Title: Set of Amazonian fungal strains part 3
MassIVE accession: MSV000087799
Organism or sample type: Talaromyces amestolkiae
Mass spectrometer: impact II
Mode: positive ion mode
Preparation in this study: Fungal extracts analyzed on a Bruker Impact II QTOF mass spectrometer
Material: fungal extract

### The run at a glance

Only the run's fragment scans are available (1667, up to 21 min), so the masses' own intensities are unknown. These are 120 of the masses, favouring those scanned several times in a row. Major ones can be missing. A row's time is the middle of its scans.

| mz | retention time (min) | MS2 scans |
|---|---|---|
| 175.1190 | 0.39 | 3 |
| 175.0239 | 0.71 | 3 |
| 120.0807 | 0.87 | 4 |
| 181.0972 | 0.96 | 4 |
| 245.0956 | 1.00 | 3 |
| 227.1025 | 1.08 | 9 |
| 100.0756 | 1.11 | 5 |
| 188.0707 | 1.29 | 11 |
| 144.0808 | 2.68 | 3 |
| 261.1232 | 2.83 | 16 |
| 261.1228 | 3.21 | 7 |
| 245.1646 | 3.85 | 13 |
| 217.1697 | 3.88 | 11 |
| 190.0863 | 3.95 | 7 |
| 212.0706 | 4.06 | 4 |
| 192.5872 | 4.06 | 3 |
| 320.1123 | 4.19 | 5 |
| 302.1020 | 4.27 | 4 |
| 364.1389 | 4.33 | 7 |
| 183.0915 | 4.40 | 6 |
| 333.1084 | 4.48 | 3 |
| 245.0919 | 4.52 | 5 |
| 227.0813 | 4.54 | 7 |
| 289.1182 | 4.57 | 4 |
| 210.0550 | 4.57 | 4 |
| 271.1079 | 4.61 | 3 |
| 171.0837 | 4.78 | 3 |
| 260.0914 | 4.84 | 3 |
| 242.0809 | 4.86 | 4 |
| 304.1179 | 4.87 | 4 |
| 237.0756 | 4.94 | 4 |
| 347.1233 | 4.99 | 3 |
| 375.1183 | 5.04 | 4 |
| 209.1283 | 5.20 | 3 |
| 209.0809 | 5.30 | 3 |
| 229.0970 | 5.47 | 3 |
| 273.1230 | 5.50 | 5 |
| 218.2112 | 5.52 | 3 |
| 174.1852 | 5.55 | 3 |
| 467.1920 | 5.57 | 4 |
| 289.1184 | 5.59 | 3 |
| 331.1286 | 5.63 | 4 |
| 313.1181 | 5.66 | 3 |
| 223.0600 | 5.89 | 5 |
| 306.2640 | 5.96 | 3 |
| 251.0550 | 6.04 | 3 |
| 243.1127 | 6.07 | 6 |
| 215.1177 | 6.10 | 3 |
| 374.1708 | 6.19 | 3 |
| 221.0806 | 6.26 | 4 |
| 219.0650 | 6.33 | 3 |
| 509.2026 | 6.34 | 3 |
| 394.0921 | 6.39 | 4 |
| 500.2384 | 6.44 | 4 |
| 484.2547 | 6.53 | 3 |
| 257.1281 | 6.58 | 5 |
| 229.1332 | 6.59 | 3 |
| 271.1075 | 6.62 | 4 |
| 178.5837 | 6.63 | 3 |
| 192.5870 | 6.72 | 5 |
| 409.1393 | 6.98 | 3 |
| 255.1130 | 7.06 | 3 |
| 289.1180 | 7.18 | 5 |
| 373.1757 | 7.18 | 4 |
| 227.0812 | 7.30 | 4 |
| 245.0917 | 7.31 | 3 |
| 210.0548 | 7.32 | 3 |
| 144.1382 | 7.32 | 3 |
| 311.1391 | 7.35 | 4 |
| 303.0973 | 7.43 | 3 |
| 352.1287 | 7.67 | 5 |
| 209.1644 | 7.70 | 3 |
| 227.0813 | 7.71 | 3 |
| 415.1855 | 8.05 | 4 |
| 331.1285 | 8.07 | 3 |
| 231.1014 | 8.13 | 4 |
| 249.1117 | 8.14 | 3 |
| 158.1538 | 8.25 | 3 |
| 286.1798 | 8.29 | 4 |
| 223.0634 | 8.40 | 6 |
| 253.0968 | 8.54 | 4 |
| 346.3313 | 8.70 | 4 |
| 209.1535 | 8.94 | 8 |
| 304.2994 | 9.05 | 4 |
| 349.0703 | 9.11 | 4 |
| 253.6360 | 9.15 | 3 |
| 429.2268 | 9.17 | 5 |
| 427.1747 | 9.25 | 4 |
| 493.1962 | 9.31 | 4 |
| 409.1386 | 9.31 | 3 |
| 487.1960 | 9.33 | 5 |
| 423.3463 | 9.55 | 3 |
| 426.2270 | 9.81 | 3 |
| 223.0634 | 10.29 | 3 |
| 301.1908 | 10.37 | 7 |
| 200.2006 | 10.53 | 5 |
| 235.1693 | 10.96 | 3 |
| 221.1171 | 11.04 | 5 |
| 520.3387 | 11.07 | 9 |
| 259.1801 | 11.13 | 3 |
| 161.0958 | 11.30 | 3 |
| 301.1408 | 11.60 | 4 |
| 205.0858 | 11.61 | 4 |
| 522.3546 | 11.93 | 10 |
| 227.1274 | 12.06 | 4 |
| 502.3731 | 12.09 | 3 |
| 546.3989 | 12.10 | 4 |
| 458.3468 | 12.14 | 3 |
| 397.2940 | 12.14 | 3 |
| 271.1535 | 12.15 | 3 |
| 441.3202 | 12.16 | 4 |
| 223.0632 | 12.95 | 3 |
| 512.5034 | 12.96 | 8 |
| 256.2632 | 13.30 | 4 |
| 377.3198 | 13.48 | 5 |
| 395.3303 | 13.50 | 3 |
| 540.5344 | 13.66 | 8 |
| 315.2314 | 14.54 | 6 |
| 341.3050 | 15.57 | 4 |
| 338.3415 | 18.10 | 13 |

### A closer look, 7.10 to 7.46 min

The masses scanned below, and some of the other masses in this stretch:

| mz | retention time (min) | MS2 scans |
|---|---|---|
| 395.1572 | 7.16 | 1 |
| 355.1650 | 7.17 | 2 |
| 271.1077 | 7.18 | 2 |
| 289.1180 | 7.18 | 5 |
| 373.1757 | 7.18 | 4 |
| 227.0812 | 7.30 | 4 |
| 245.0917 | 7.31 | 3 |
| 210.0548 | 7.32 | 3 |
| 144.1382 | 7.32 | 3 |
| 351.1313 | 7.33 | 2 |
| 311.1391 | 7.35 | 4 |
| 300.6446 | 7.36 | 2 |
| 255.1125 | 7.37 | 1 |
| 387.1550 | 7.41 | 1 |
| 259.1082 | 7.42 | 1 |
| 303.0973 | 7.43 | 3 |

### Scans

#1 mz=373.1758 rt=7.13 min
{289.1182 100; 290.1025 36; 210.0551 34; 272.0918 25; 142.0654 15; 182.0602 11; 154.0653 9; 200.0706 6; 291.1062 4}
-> C20H25N2O5+; most likely C20H24N2O5 as [M+H]+. No structure assigned.
Fragment ions:
  142.0654 = C10H8N+
  154.0653 = C11H8N+
  182.0602 = C12H8NO+
  200.0706 = C12H10NO2+
  210.0551 = C13H8NO2+
  272.0918 = C15H14NO4+
  289.1182 = C15H17N2O4+ (loss of C5H8O)
  290.1025 = C15H16NO5+ (loss of C5H9N)
Ranked candidates for C20H24N2O5 [M+H]+:
  CC(C)CC(=O)NCCn1cc(C(=O)O)c(=O)cc1C(O)c1ccccc1 0.08
  Penipyridone F, CC(C)CC(=O)NC(=O)c1cn(CCO)c(C(O)c2ccccc2)cc1=O 0.08
  CC(C)CC(=O)OC(c1ccccc1)c1cc(=O)c(C(N)=O)cn1CCO 0.06
  something else 0.78

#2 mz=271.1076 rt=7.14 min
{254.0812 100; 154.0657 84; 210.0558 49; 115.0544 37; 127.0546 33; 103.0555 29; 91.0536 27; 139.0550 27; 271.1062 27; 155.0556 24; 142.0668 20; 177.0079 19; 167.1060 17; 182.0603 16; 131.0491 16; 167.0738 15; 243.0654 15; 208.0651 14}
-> Ion formula C15H15N2O3+; adduct and structure open.
Fragment ions:
  91.0536 = C7H7+
  115.0544 = C9H7+
  127.0546 = C10H7+
  131.0491 = C9H7O+
  139.0550 = C11H7+
  154.0657 = C11H8N+
  167.0738 = C12H9N+•
  182.0603 = C12H8NO+ (loss of C3H7NO2)
  210.0558 = C13H8NO2+ (loss of C2H7NO)
  254.0812 = C15H12NO3+ (loss of NH3)
  271.1062 = precursor

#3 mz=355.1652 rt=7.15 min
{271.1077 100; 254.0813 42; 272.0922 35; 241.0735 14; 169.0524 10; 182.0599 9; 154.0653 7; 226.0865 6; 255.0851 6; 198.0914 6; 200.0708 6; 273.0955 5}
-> C20H23N2O4+; most likely C20H22N2O4 as [M+H]+. No structure assigned.
Fragment ions:
  154.0653 = C11H8N+
  169.0524 = C11H7NO+•
  182.0599 = C12H8NO+
  198.0914 = C13H12NO+
  200.0708 = C12H10NO2+
  226.0865 = C14H12NO2+
  241.0735 = C14H11NO3+•
  254.0813 = C15H12NO3+
  271.1077 = C15H15N2O3+ (loss of C5H8O)
  272.0922 = C15H14NO4+ (loss of C5H9N)

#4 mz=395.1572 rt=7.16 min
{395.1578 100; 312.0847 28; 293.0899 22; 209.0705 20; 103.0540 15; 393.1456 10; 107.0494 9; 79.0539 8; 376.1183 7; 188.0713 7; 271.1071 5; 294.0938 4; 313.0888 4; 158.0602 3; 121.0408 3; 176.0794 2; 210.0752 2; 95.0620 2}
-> Comes out with scan 1, and together they fit one molecule, C20H24N2O5, as [M+H]+ there and [M+Na]+ here. The ion is then C20H24N2NaO5+.
Fragment ions:
  79.0539 = C6H7+
  103.0540 = C8H7+
  107.0494 = C7H7O+
  158.0602 = C10H8NO+
  188.0713 = C11H10NO2+
  209.0705 = C13H9N2O+
  271.1071 = C15H15N2O3+
  293.0899 = C15H14N2NaO3+
  312.0847 = C15H15NNaO5+ (loss of C5H9N)
  395.1578 = precursor

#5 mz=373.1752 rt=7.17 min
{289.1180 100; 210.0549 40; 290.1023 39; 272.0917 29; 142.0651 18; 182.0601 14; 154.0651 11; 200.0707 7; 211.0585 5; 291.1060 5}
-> C20H25N2O5+; most likely C20H24N2O5 as [M+H]+. No structure assigned.
Fragment ions:
  142.0651 = C10H8N+
  154.0651 = C11H8N+
  182.0601 = C12H8NO+
  200.0707 = C12H10NO2+
  210.0549 = C13H8NO2+
  272.0917 = C15H14NO4+
  289.1180 = C15H17N2O4+ (loss of C5H8O)
  290.1023 = C15H16NO5+ (loss of C5H9N)
Ranked candidates for C20H24N2O5 [M+H]+:
  CC(C)CC(=O)NCCn1cc(C(=O)O)c(=O)cc1C(O)c1ccccc1 0.08
  Penipyridone F, CC(C)CC(=O)NC(=O)c1cn(CCO)c(C(O)c2ccccc2)cc1=O 0.08
  CC(C)CC(=O)OC(c1ccccc1)c1cc(=O)c(C(N)=O)cn1CCO 0.06
  something else 0.78

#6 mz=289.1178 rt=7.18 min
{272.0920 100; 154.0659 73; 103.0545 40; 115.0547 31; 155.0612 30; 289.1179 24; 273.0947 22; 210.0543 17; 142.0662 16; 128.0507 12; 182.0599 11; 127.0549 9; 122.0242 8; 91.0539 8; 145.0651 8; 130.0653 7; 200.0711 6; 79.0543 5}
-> Ion formula C15H17N2O4+; adduct and structure open.
Fragment ions:
  79.0543 = C6H7+
  91.0539 = C7H7+
  103.0545 = C8H7+
  115.0547 = C9H7+
  122.0242 = C6H4NO2+
  127.0549 = C10H7+
  130.0653 = C9H8N+
  145.0651 = C10H9O+
  154.0659 = C11H8N+
  155.0612 = C10H7N2+
  182.0599 = C12H8NO+
  200.0711 = C12H10NO2+ (loss of C3H7NO2)
  210.0543 = C13H8NO2+
  272.0920 = C15H14NO4+ (loss of NH3)
  289.1179 = precursor

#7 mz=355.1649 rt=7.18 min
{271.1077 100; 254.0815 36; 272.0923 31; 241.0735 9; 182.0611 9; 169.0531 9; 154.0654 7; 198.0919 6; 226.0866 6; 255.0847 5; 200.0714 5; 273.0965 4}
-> C20H23N2O4+; most likely C20H22N2O4 as [M+H]+. No structure assigned.
Fragment ions:
  154.0654 = C11H8N+
  182.0611 = C12H8NO+
  198.0919 = C13H12NO+
  200.0714 = C12H10NO2+
  226.0866 = C14H12NO2+
  254.0815 = C15H12NO3+
  271.1077 = C15H15N2O3+ (loss of C5H8O)
  272.0923 = C15H14NO4+ (loss of C5H9N)

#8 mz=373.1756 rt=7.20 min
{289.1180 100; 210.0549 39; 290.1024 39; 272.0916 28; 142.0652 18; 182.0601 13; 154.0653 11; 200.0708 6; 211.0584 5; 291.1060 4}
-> C20H25N2O5+; most likely C20H24N2O5 as [M+H]+. No structure assigned. Class: Pyridines and derivatives.
Fragment ions:
  142.0652 = C10H8N+
  154.0653 = C11H8N+
  182.0601 = C12H8NO+
  200.0708 = C12H10NO2+
  210.0549 = C13H8NO2+
  272.0916 = C15H14NO4+
  289.1180 = C15H17N2O4+ (loss of C5H8O)
  290.1024 = C15H16NO5+ (loss of C5H9N)
Ranked candidates for C20H24N2O5 [M+H]+:
  CC(C)CC(=O)NCCn1cc(C(=O)O)c(=O)cc1C(O)c1ccccc1 0.08
  Penipyridone F, CC(C)CC(=O)NC(=O)c1cn(CCO)c(C(O)c2ccccc2)cc1=O 0.08
  CC(C)CC(=O)OC(c1ccccc1)c1cc(=O)c(C(N)=O)cn1CCO 0.06
  something else 0.78

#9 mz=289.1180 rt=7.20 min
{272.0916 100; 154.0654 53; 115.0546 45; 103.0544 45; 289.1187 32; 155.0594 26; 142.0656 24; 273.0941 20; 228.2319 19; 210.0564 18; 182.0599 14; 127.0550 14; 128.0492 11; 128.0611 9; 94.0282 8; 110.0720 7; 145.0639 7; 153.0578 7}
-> Ion formula C15H17N2O4+; adduct and structure open.
Fragment ions:
  94.0282 = C5H4NO+
  103.0544 = C8H7+
  115.0546 = C9H7+
  127.0550 = C10H7+
  128.0492 = C9H6N+
  142.0656 = C10H8N+
  154.0654 = C11H8N+
  182.0599 = C12H8NO+
  272.0916 = C15H14NO4+ (loss of NH3)
  289.1187 = precursor

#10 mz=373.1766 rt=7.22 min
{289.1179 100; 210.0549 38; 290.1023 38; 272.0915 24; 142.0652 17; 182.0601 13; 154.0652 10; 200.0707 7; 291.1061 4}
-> C20H25N2O5+; most likely C20H24N2O5 as [M+H]+. No structure assigned. Class: Pyridines and derivatives.
Fragment ions:
  142.0652 = C10H8N+
  154.0652 = C11H8N+
  182.0601 = C12H8NO+
  200.0707 = C12H10NO2+
  210.0549 = C13H8NO2+
  272.0915 = C15H14NO4+
  289.1179 = C15H17N2O4+ (loss of C5H8O)
  290.1023 = C15H16NO5+ (loss of C5H9N)
Ranked candidates for C20H24N2O5 [M+H]+:
  CC(C)CC(=O)NCCn1cc(C(=O)O)c(=O)cc1C(O)c1ccccc1 0.08
  Penipyridone F, CC(C)CC(=O)NC(=O)c1cn(CCO)c(C(O)c2ccccc2)cc1=O 0.08
  CC(C)CC(=O)OC(c1ccccc1)c1cc(=O)c(C(N)=O)cn1CCO 0.06
  something else 0.78

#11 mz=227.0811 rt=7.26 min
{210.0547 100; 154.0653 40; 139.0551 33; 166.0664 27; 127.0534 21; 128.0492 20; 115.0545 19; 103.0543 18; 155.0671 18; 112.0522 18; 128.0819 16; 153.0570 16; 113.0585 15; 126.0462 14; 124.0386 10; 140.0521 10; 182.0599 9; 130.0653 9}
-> C13H11N2O2+; most likely C13H10N2O2 as [M+H]+. No structure assigned.
Fragment ions:
  103.0543 = C8H7+
  115.0545 = C9H7+
  124.0386 = C6H6NO2+
  126.0462 = C10H6+•
  127.0534 = C10H7+
  128.0492 = C9H6N+ (loss of C4H5NO2)
  130.0653 = C9H8N+ (loss of C4H3NO2)
  139.0551 = C11H7+ (loss of C2H4N2O2)
  153.0570 = C11H7N+•
  154.0653 = C11H8N+ (loss of C2H3NO2)
  182.0599 = C12H8NO+ (loss of CH3NO)
  210.0547 = C13H8NO2+ (loss of NH3)

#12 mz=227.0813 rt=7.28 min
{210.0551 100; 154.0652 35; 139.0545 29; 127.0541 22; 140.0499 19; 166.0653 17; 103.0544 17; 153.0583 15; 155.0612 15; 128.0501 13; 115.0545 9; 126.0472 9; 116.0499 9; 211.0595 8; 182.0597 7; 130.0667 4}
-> Ion formula C13H11N2O2+; adduct and structure open.
Fragment ions:
  103.0544 = C8H7+
  115.0545 = C9H7+
  116.0499 = C8H6N+
  127.0541 = C10H7+
  128.0501 = C9H6N+ (loss of C4H5NO2)
  139.0545 = C11H7+ (loss of C2H4N2O2)
  140.0499 = C10H6N+ (loss of C3H5NO2)
  153.0583 = C11H7N+•
  154.0652 = C11H8N+ (loss of C2H3NO2)
  155.0612 = C10H7N2+ (loss of C3H4O2)
  166.0653 = C12H8N+ (loss of CH3NO2)
  182.0597 = C12H8NO+ (loss of CH3NO)
  210.0551 = C13H8NO2+ (loss of NH3)

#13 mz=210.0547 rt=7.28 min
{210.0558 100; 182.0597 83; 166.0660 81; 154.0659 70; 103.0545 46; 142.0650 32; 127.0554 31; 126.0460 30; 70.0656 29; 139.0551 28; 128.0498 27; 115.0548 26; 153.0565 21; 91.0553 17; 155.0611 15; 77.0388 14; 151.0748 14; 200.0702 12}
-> Appears at about the same time as scan 11, and together they fit one molecule, C13H10N2O2, as [M+H]+ there and [M+H-NH3]+ here. So this ion is probably C13H8NO2+.
Fragment ions:
  126.0460 = C10H6+•
  128.0498 = C9H6N+ (loss of C4H2O2)
  139.0551 = C11H7+ (loss of C2HNO2)
  153.0565 = C11H7N+•
  154.0659 = C11H8N+ (loss of C2O2)
  166.0660 = C12H8N+ (loss of CO2)
  182.0597 = C12H8NO+ (loss of CO)
  210.0558 = precursor

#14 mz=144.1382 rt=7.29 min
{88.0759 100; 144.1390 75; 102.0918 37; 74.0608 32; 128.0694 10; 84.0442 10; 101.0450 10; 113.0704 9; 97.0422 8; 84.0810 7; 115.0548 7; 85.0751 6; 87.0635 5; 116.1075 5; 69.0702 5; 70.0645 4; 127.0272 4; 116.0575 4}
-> Ion formula C8H18NO+; adduct and structure open.
Fragment ions:
  69.0702 = C5H9+ (loss of C3H9NO)
  70.0645 = C4H8N+ (loss of C4H10O)
  74.0608 = C3H8NO+ (loss of C5H10)
  84.0810 = C5H10N+ (loss of C3H8O)
  88.0759 = C4H10NO+ (loss of C4H8)
  102.0918 = C5H12NO+ (loss of C3H6)
  116.1075 = C6H14NO+ (loss of C2H4)
  144.1390 = precursor
Ranked candidates for C8H17NO [M+H]+:
  Octanamide, CCCCCCCC(N)=O 0.38
  6-methylheptanamide, CC(C)CCCCC(N)=O 0.03
  something else 0.59

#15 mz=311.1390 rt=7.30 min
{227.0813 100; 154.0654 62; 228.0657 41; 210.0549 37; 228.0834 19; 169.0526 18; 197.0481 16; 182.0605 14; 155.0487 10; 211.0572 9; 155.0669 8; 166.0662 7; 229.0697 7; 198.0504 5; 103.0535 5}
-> C18H19N2O3+; most likely C18H18N2O3 as [M+H]+. No structure assigned.
Fragment ions:
  103.0535 = C8H7+
  154.0654 = C11H8N+
  155.0487 = C11H7O+
  166.0662 = C12H8N+
  169.0526 = C11H7NO+•
  182.0605 = C12H8NO+
  197.0481 = C12H7NO2+•
  210.0549 = C13H8NO2+
  227.0813 = C13H11N2O2+ (loss of C5H8O)
  228.0657 = C13H10NO3+ (loss of C5H9N)

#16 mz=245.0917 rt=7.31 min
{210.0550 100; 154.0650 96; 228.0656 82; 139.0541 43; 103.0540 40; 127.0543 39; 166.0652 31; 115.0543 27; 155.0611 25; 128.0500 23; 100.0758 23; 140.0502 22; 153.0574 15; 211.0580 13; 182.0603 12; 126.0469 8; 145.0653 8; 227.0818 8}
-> C13H13N2O3+; most likely C13H12N2O3 as [M+H]+. No structure assigned.
Fragment ions:
  103.0540 = C8H7+
  115.0543 = C9H7+
  127.0543 = C10H7+
  128.0500 = C9H6N+
  139.0541 = C11H7+
  140.0502 = C10H6N+
  145.0653 = C10H9O+
  153.0574 = C11H7N+•
  154.0650 = C11H8N+ (loss of C2H5NO3)
  155.0611 = C10H7N2+ (loss of C3H6O3)
  166.0652 = C12H8N+ (loss of CH5NO3)
  182.0603 = C12H8NO+ (loss of CH5NO2)
  210.0550 = C13H8NO2+ (loss of H2O + NH3)
  227.0818 = C13H11N2O2+ (loss of H2O)
  228.0656 = C13H10NO3+ (loss of NH3)
Ranked candidates for C13H12N2O3 [M+H]+:
  Penipyridone A, NC(=O)c1c[nH]c(C(O)c2ccccc2)cc1=O 0.11
  6-(3-aminoprop-1-enyl)-4-oxo-1H-quinoline-3-carboxylic acid, NCC=Cc1ccc2[nH]cc(C(=O)O)c(=O)c2c1 0.05
  something else 0.84

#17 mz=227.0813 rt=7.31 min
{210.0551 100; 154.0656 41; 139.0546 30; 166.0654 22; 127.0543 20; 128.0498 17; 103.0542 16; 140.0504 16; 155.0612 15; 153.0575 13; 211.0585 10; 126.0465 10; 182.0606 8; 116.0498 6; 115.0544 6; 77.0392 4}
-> Appears at about the same time as scan 16, and together they fit one molecule, C13H12N2O3, as [M+H]+ there and [M+H-H2O]+ here. The ion is then C13H11N2O2+.
Fragment ions:
  77.0392 = C6H5+
  103.0542 = C8H7+
  115.0544 = C9H7+
  116.0498 = C8H6N+
  126.0465 = C10H6+•
  127.0543 = C10H7+
  128.0498 = C9H6N+ (loss of C4H5NO2)
  139.0546 = C11H7+ (loss of C2H4N2O2)
  140.0504 = C10H6N+ (loss of C3H5NO2)
  153.0575 = C11H7N+•
  154.0656 = C11H8N+ (loss of C2H3NO2)
  155.0612 = C10H7N2+ (loss of C3H4O2)
  166.0654 = C12H8N+ (loss of CH3NO2)
  182.0606 = C12H8NO+ (loss of CH3NO)
  210.0551 = C13H8NO2+ (loss of NH3)

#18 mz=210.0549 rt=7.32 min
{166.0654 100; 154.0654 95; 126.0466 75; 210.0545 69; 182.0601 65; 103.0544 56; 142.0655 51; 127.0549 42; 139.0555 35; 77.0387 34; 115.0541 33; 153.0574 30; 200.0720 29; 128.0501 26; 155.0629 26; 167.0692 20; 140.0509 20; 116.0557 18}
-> Appears at about the same time as scan 11, and the two masses fit one molecule, C13H10N2O2, as [M+H]+ there and [M+H-NH3]+ here. So this ion is probably C13H8NO2+.
Fragment ions:
  126.0466 = C10H6+•
  127.0549 = C10H7+ (loss of C3HNO2)
  128.0501 = C9H6N+ (loss of C4H2O2)
  153.0574 = C11H7N+•
  154.0654 = C11H8N+ (loss of C2O2)
  166.0654 = C12H8N+ (loss of CO2)
  182.0601 = C12H8NO+ (loss of CO)
  210.0545 = precursor

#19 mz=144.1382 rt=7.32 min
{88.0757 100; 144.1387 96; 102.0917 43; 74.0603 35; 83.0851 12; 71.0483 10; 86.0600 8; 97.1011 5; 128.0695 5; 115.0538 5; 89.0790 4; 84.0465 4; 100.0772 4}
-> C8H18NO+; most likely C8H17NO as [M+H]+. No structure assigned.
Fragment ions:
  71.0483 = C4H7O+ (loss of C4H11N)
  74.0603 = C3H8NO+ (loss of C5H10)
  83.0851 = C6H11+ (loss of C2H7NO)
  86.0600 = C4H8NO+ (loss of C4H10)
  88.0757 = C4H10NO+ (loss of C4H8)
  97.1011 = C7H13+ (loss of CH5NO)
  102.0917 = C5H12NO+ (loss of C3H6)
  144.1387 = precursor
Ranked candidates for C8H17NO [M+H]+:
  6-methylheptanamide, CC(C)CCCCC(N)=O 0.10
  Octanamide, CCCCCCCC(N)=O 0.06
  something else 0.84

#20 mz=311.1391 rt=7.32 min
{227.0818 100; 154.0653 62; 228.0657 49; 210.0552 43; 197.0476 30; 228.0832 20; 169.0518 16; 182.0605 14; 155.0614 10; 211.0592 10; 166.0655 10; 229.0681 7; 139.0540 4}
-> Ion formula C18H19N2O3+; adduct and structure open.
Fragment ions:
  139.0540 = C11H7+
  154.0653 = C11H8N+
  155.0614 = C10H7N2+
  166.0655 = C12H8N+
  169.0518 = C11H7NO+•
  182.0605 = C12H8NO+
  197.0476 = C12H7NO2+•
  210.0552 = C13H8NO2+
  227.0818 = C13H11N2O2+ (loss of C5H8O)
  228.0657 = C13H10NO3+ (loss of C5H9N)

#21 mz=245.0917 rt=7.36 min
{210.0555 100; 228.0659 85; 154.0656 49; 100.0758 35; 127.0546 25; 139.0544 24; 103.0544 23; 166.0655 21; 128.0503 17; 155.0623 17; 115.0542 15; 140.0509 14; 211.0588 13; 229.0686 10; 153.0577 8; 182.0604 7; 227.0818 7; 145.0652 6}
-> Tentative composition C13H13N2O3+.
Fragment ions:
  103.0544 = C8H7+
  115.0542 = C9H7+
  127.0546 = C10H7+
  128.0503 = C9H6N+
  139.0544 = C11H7+
  145.0652 = C10H9O+
  154.0656 = C11H8N+ (loss of C2H5NO3)
  166.0655 = C12H8N+ (loss of CH5NO3)
  182.0604 = C12H8NO+ (loss of CH5NO2)
  210.0555 = C13H8NO2+ (loss of H2O + NH3)
  227.0818 = C13H11N2O2+ (loss of H2O)
  228.0659 = C13H10NO3+ (loss of NH3)

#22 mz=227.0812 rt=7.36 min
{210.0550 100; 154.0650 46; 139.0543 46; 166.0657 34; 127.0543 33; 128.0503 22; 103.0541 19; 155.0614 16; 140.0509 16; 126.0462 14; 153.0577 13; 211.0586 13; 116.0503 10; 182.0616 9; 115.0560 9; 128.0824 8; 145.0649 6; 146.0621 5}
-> Appears at about the same time as scan 16, and together they fit one molecule, C13H12N2O3, as [M+H]+ there and [M+H-H2O]+ here. So this ion is probably C13H11N2O2+.
Fragment ions:
  103.0541 = C8H7+
  116.0503 = C8H6N+
  126.0462 = C10H6+•
  127.0543 = C10H7+
  128.0503 = C9H6N+ (loss of C4H5NO2)
  139.0543 = C11H7+ (loss of C2H4N2O2)
  145.0649 = C10H9O+ (loss of C3H2N2O)
  153.0577 = C11H7N+•
  154.0650 = C11H8N+ (loss of C2H3NO2)
  155.0614 = C10H7N2+ (loss of C3H4O2)
  166.0657 = C12H8N+ (loss of CH3NO2)
  210.0550 = C13H8NO2+ (loss of NH3)

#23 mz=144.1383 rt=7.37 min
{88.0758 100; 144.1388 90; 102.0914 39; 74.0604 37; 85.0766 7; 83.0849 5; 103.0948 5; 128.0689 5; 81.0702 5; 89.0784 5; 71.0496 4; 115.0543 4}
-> C8H18NO+; most likely C8H17NO as [M+H]+. No structure assigned. Class: Fatty Acyls.
Fragment ions:
  71.0496 = C4H7O+ (loss of C4H11N)
  74.0604 = C3H8NO+ (loss of C5H10)
  81.0702 = C6H9+
  83.0849 = C6H11+ (loss of C2H7NO)
  88.0758 = C4H10NO+ (loss of C4H8)
  102.0914 = C5H12NO+ (loss of C3H6)
  144.1388 = precursor
Ranked candidates for C8H17NO [M+H]+:
  6-methylheptanamide, CC(C)CCCCC(N)=O 0.10
  Octanamide, CCCCCCCC(N)=O 0.06
  something else 0.84

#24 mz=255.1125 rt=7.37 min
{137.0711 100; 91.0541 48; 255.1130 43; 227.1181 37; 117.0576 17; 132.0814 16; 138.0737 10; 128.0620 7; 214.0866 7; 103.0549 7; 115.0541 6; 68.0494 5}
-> Tentative composition C15H15N2O2+.
Fragment ions:
  68.0494 = C4H6N+
  91.0541 = C7H7+
  103.0549 = C8H7+
  115.0541 = C9H7+
  117.0576 = C8H7N+•
  132.0814 = C9H10N+
  137.0711 = C7H9N2O+
  214.0866 = C13H12NO2+ (loss of C2H3N)
  227.1181 = C14H15N2O+ (loss of CO)
  255.1130 = precursor

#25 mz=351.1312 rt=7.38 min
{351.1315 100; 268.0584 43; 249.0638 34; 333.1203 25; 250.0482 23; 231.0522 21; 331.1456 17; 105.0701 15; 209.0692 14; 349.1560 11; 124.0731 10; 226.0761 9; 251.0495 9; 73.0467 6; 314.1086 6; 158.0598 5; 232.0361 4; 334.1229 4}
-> Tentative composition C18H20N2NaO4+.
Fragment ions:
  105.0701 = C8H9+
  124.0731 = C5H11NNaO+
  158.0598 = C10H8NO+
  209.0692 = C11H10N2NaO+
  231.0522 = C13H8N2NaO+
  232.0361 = C13H7NNaO2+
  249.0638 = C13H10N2NaO2+
  250.0482 = C13H9NNaO3+
  268.0584 = C13H11NNaO4+ (loss of C5H9N)
  333.1203 = C18H18N2NaO3+ (loss of H2O)
  351.1315 = precursor

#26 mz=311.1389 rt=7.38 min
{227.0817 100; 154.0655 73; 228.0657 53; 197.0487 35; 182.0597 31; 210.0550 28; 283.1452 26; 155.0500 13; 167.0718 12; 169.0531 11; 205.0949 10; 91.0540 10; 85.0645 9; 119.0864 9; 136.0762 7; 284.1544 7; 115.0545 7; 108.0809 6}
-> C18H19N2O3+; most likely C18H18N2O3 as [M+H]+. No structure assigned.
Fragment ions:
  85.0645 = C5H9O+
  91.0540 = C7H7+
  108.0809 = C7H10N+
  115.0545 = C9H7+
  119.0864 = C9H11+
  136.0762 = C8H10NO+
  154.0655 = C11H8N+
  155.0500 = C11H7O+
  169.0531 = C11H7NO+•
  182.0597 = C12H8NO+
  210.0550 = C13H8NO2+
  227.0817 = C13H11N2O2+ (loss of C5H8O)
  228.0657 = C13H10NO3+ (loss of C5H9N)
  283.1452 = C17H19N2O2+ (loss of CO)

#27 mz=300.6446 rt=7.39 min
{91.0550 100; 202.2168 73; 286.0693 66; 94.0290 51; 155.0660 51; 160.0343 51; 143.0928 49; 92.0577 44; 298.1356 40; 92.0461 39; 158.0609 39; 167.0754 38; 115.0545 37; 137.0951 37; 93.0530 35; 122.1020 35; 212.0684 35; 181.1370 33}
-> Small ions: 94.0290 C5H4NO+, 91.0550 C7H7+. Possible markers: 91.0550 (benzyl or tropylium).

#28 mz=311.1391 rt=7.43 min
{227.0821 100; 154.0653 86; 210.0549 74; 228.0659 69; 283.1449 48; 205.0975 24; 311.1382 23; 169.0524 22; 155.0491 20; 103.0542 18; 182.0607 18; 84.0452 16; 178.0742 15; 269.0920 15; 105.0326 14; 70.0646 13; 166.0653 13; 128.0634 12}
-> C18H19N2O3+; most likely C18H18N2O3 as [M+H]+. No structure assigned.
Fragment ions:
  70.0646 = C4H8N+
  84.0452 = C4H6NO+
  103.0542 = C8H7+
  105.0326 = C7H5O+
  154.0653 = C11H8N+
  155.0491 = C11H7O+
  166.0653 = C12H8N+
  169.0524 = C11H7NO+•
  178.0742 = C9H10N2O2+•
  182.0607 = C12H8NO+
  205.0975 = C11H13N2O2+
  210.0549 = C13H8NO2+
  227.0821 = C13H11N2O2+ (loss of C5H8O)
  228.0659 = C13H10NO3+ (loss of C5H9N)
  269.0920 = C15H13N2O3+ (loss of C3H6)
  283.1449 = C17H19N2O2+ (loss of CO)
  311.1382 = precursor
Ranked candidates:
  N#CC(=CC1=Cc2ccccc2OC1)C(=O)NCC1CCCO1 as [M+H]+ 0.16
  Cc1cc(NC(=O)CC(C)C)nc2c1c(=O)oc1ccccc12 as [M+H]+ 0.09
  CC(C)CC(=O)n1cc(C(N)=O)c(=O)cc1C(O)c1ccccc1 as [M+H-H2O]+ 0.07
  Penipyridone C, CC(C)CC(=O)NC(=O)c1c[nH]c(C(O)c2ccccc2)cc1=O as [M+H-H2O]+ 0.06
  Cc1ccc2cc3cc(C(=O)NCC4CCCO4)oc3nc2c1 as [M+H]+ 0.03
  something else 0.59

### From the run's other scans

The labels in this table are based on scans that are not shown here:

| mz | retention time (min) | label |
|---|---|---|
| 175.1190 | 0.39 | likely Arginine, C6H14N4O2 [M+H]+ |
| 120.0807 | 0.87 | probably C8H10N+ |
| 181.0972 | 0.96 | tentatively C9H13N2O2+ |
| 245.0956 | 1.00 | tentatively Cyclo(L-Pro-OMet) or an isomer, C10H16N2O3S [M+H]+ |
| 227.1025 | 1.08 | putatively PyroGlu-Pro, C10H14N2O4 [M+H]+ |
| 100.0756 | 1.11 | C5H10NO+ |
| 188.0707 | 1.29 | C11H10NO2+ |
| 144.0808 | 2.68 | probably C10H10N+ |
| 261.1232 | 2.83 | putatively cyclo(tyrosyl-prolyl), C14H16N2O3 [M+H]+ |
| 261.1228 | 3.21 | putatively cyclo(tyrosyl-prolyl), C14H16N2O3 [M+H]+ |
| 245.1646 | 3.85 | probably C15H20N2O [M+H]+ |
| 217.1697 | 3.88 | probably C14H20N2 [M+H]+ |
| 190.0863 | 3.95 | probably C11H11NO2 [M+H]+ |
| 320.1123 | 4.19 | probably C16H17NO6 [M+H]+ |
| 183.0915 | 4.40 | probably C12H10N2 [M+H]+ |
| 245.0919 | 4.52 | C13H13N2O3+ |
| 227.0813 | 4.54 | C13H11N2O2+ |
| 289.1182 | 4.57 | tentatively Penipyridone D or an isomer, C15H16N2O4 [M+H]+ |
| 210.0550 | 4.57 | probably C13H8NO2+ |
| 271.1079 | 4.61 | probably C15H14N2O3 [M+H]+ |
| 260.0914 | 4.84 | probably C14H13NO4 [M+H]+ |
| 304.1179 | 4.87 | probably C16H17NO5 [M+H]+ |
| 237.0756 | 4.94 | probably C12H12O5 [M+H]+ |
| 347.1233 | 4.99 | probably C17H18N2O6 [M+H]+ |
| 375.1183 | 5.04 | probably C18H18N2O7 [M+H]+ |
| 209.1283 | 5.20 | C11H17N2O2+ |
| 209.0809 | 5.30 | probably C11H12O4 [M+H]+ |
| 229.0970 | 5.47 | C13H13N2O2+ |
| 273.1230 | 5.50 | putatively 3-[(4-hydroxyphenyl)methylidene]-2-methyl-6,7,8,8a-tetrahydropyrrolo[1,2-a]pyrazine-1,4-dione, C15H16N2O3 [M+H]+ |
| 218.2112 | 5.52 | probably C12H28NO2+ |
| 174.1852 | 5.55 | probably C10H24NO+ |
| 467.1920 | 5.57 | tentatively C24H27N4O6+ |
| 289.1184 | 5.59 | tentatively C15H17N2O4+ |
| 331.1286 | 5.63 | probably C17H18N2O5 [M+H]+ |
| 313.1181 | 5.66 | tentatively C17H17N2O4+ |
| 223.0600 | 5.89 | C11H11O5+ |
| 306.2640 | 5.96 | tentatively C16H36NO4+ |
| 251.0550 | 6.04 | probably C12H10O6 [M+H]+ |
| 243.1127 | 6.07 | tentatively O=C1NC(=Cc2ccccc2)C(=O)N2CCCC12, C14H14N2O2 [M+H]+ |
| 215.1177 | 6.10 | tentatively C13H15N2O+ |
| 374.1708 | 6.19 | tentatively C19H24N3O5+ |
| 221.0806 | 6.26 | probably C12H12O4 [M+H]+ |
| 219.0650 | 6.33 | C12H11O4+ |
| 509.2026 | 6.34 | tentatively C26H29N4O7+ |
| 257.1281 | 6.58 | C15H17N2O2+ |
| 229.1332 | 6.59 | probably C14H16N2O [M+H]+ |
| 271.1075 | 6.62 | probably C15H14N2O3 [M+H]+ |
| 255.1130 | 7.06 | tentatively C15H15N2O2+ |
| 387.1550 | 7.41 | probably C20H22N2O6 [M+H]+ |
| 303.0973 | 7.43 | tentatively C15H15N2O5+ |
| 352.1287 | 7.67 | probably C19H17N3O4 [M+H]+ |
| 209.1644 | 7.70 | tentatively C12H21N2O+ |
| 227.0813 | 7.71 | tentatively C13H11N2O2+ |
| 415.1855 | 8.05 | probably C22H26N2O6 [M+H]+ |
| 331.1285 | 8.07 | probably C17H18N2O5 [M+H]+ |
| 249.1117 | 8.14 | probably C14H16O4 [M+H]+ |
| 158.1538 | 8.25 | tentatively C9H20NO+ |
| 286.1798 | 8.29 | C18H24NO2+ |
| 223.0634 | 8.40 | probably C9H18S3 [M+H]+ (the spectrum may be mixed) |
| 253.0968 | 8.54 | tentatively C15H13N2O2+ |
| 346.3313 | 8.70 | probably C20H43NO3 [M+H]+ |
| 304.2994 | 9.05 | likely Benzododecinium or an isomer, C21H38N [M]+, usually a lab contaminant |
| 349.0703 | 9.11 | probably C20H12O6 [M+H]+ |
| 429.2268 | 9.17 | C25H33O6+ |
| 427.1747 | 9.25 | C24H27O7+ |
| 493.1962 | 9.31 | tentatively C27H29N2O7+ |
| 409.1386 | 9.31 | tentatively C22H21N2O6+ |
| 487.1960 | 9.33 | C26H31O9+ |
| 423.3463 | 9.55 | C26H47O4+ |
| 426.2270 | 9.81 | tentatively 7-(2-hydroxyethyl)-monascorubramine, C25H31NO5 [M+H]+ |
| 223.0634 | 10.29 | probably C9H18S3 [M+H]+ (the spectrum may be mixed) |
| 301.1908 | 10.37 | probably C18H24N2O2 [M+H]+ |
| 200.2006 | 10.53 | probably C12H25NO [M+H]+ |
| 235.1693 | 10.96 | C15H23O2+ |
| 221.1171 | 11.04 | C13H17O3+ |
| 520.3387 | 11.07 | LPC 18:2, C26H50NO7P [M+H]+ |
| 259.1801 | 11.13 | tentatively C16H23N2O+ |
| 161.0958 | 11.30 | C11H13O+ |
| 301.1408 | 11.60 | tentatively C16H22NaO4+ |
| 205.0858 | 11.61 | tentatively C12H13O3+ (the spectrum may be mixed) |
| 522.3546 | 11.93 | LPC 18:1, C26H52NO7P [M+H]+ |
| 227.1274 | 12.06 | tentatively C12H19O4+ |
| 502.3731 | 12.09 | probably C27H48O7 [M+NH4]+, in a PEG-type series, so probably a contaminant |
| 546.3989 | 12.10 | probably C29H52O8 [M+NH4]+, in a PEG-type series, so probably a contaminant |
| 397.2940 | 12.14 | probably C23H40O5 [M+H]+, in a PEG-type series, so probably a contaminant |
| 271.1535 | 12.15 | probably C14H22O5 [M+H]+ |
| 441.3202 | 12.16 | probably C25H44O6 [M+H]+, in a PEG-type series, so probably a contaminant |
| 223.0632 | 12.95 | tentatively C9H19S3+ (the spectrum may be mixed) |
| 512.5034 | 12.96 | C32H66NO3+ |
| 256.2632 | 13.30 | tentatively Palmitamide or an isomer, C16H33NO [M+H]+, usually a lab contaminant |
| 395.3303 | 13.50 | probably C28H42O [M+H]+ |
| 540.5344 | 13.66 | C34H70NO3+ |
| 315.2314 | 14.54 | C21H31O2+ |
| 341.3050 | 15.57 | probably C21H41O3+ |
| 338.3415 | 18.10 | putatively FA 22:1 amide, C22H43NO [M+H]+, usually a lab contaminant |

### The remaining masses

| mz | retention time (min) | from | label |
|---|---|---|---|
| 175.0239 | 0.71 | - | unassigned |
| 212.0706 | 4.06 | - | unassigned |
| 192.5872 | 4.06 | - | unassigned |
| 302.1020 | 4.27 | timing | probably [M+H-H2O]+ of the molecule that gives 320.1123 (C16H17NO6) |
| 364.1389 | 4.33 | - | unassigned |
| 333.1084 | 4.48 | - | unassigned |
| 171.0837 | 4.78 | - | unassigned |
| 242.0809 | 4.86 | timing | probably [M+H-H2O]+ of the molecule that gives 260.0914 (C14H13NO4) |
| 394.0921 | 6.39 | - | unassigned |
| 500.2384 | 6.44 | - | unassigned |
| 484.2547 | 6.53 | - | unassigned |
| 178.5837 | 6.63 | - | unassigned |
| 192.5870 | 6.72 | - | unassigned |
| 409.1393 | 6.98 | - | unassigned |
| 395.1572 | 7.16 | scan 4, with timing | probably [M+Na]+ of the molecule that gives 373.1757 (C20H24N2O5) |
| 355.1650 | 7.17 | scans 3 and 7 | probably C20H22N2O4 [M+H]+ |
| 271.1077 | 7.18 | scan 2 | C15H15N2O3+ |
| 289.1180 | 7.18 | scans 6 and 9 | C15H17N2O4+ |
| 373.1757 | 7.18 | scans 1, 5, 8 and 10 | probably C20H24N2O5 [M+H]+ |
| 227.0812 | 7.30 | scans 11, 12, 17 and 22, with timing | probably [M+H-H2O]+ of the molecule that gives 245.0917 (C13H12N2O3) |
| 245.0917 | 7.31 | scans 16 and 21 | probably C13H12N2O3 [M+H]+ |
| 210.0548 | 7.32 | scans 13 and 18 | C13H8NO2+ |
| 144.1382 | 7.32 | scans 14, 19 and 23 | probably C8H17NO [M+H]+ |
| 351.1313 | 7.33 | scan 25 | tentatively C18H20N2NaO4+ |
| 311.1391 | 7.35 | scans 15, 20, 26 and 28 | probably C18H18N2O3 [M+H]+ |
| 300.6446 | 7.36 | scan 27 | unassigned |
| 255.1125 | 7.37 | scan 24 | tentatively C15H15N2O2+ |
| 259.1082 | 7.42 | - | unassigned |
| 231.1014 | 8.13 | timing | probably [M+H-H2O]+ of the molecule that gives 249.1117 (C14H16O4) |
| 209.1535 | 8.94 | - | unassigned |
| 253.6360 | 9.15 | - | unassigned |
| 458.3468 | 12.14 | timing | probably [M+NH4]+ of the molecule that gives 441.3202 (C25H44O6), in a PEG-type series, so probably a contaminant |
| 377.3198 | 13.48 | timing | probably [M+H-H2O]+ of the molecule that gives 395.3303 (C28H42O) |

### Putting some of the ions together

- At 4.19 min, 2 masses probably come from one molecule, C16H17NO6: 320.1123 [M+H]+ and 302.1020 [M+H-H2O]+.
- At 4.84 min, 2 masses probably come from one molecule, C14H13NO4: 260.0914 [M+H]+ and 242.0809 [M+H-H2O]+.
- At 7.18 min, 2 masses probably come from one molecule, C20H24N2O5: 373.1757 [M+H]+ and 395.1572 [M+Na]+.
- At 7.31 min, 2 masses probably come from one molecule, C13H12N2O3: 245.0917 [M+H]+ and 227.0812 [M+H-H2O]+.
- At 8.14 min, 2 masses probably come from one molecule, C14H16O4: 249.1117 [M+H]+ and 231.1014 [M+H-H2O]+.
- At 12.16 min, 2 masses probably come from one molecule, C25H44O6, in a PEG-type series, so probably a contaminant: 441.3202 [M+H]+ and 458.3468 [M+NH4]+.
- At 13.50 min, 2 masses probably come from one molecule, C28H42O: 395.3303 [M+H]+ and 377.3198 [M+H-H2O]+.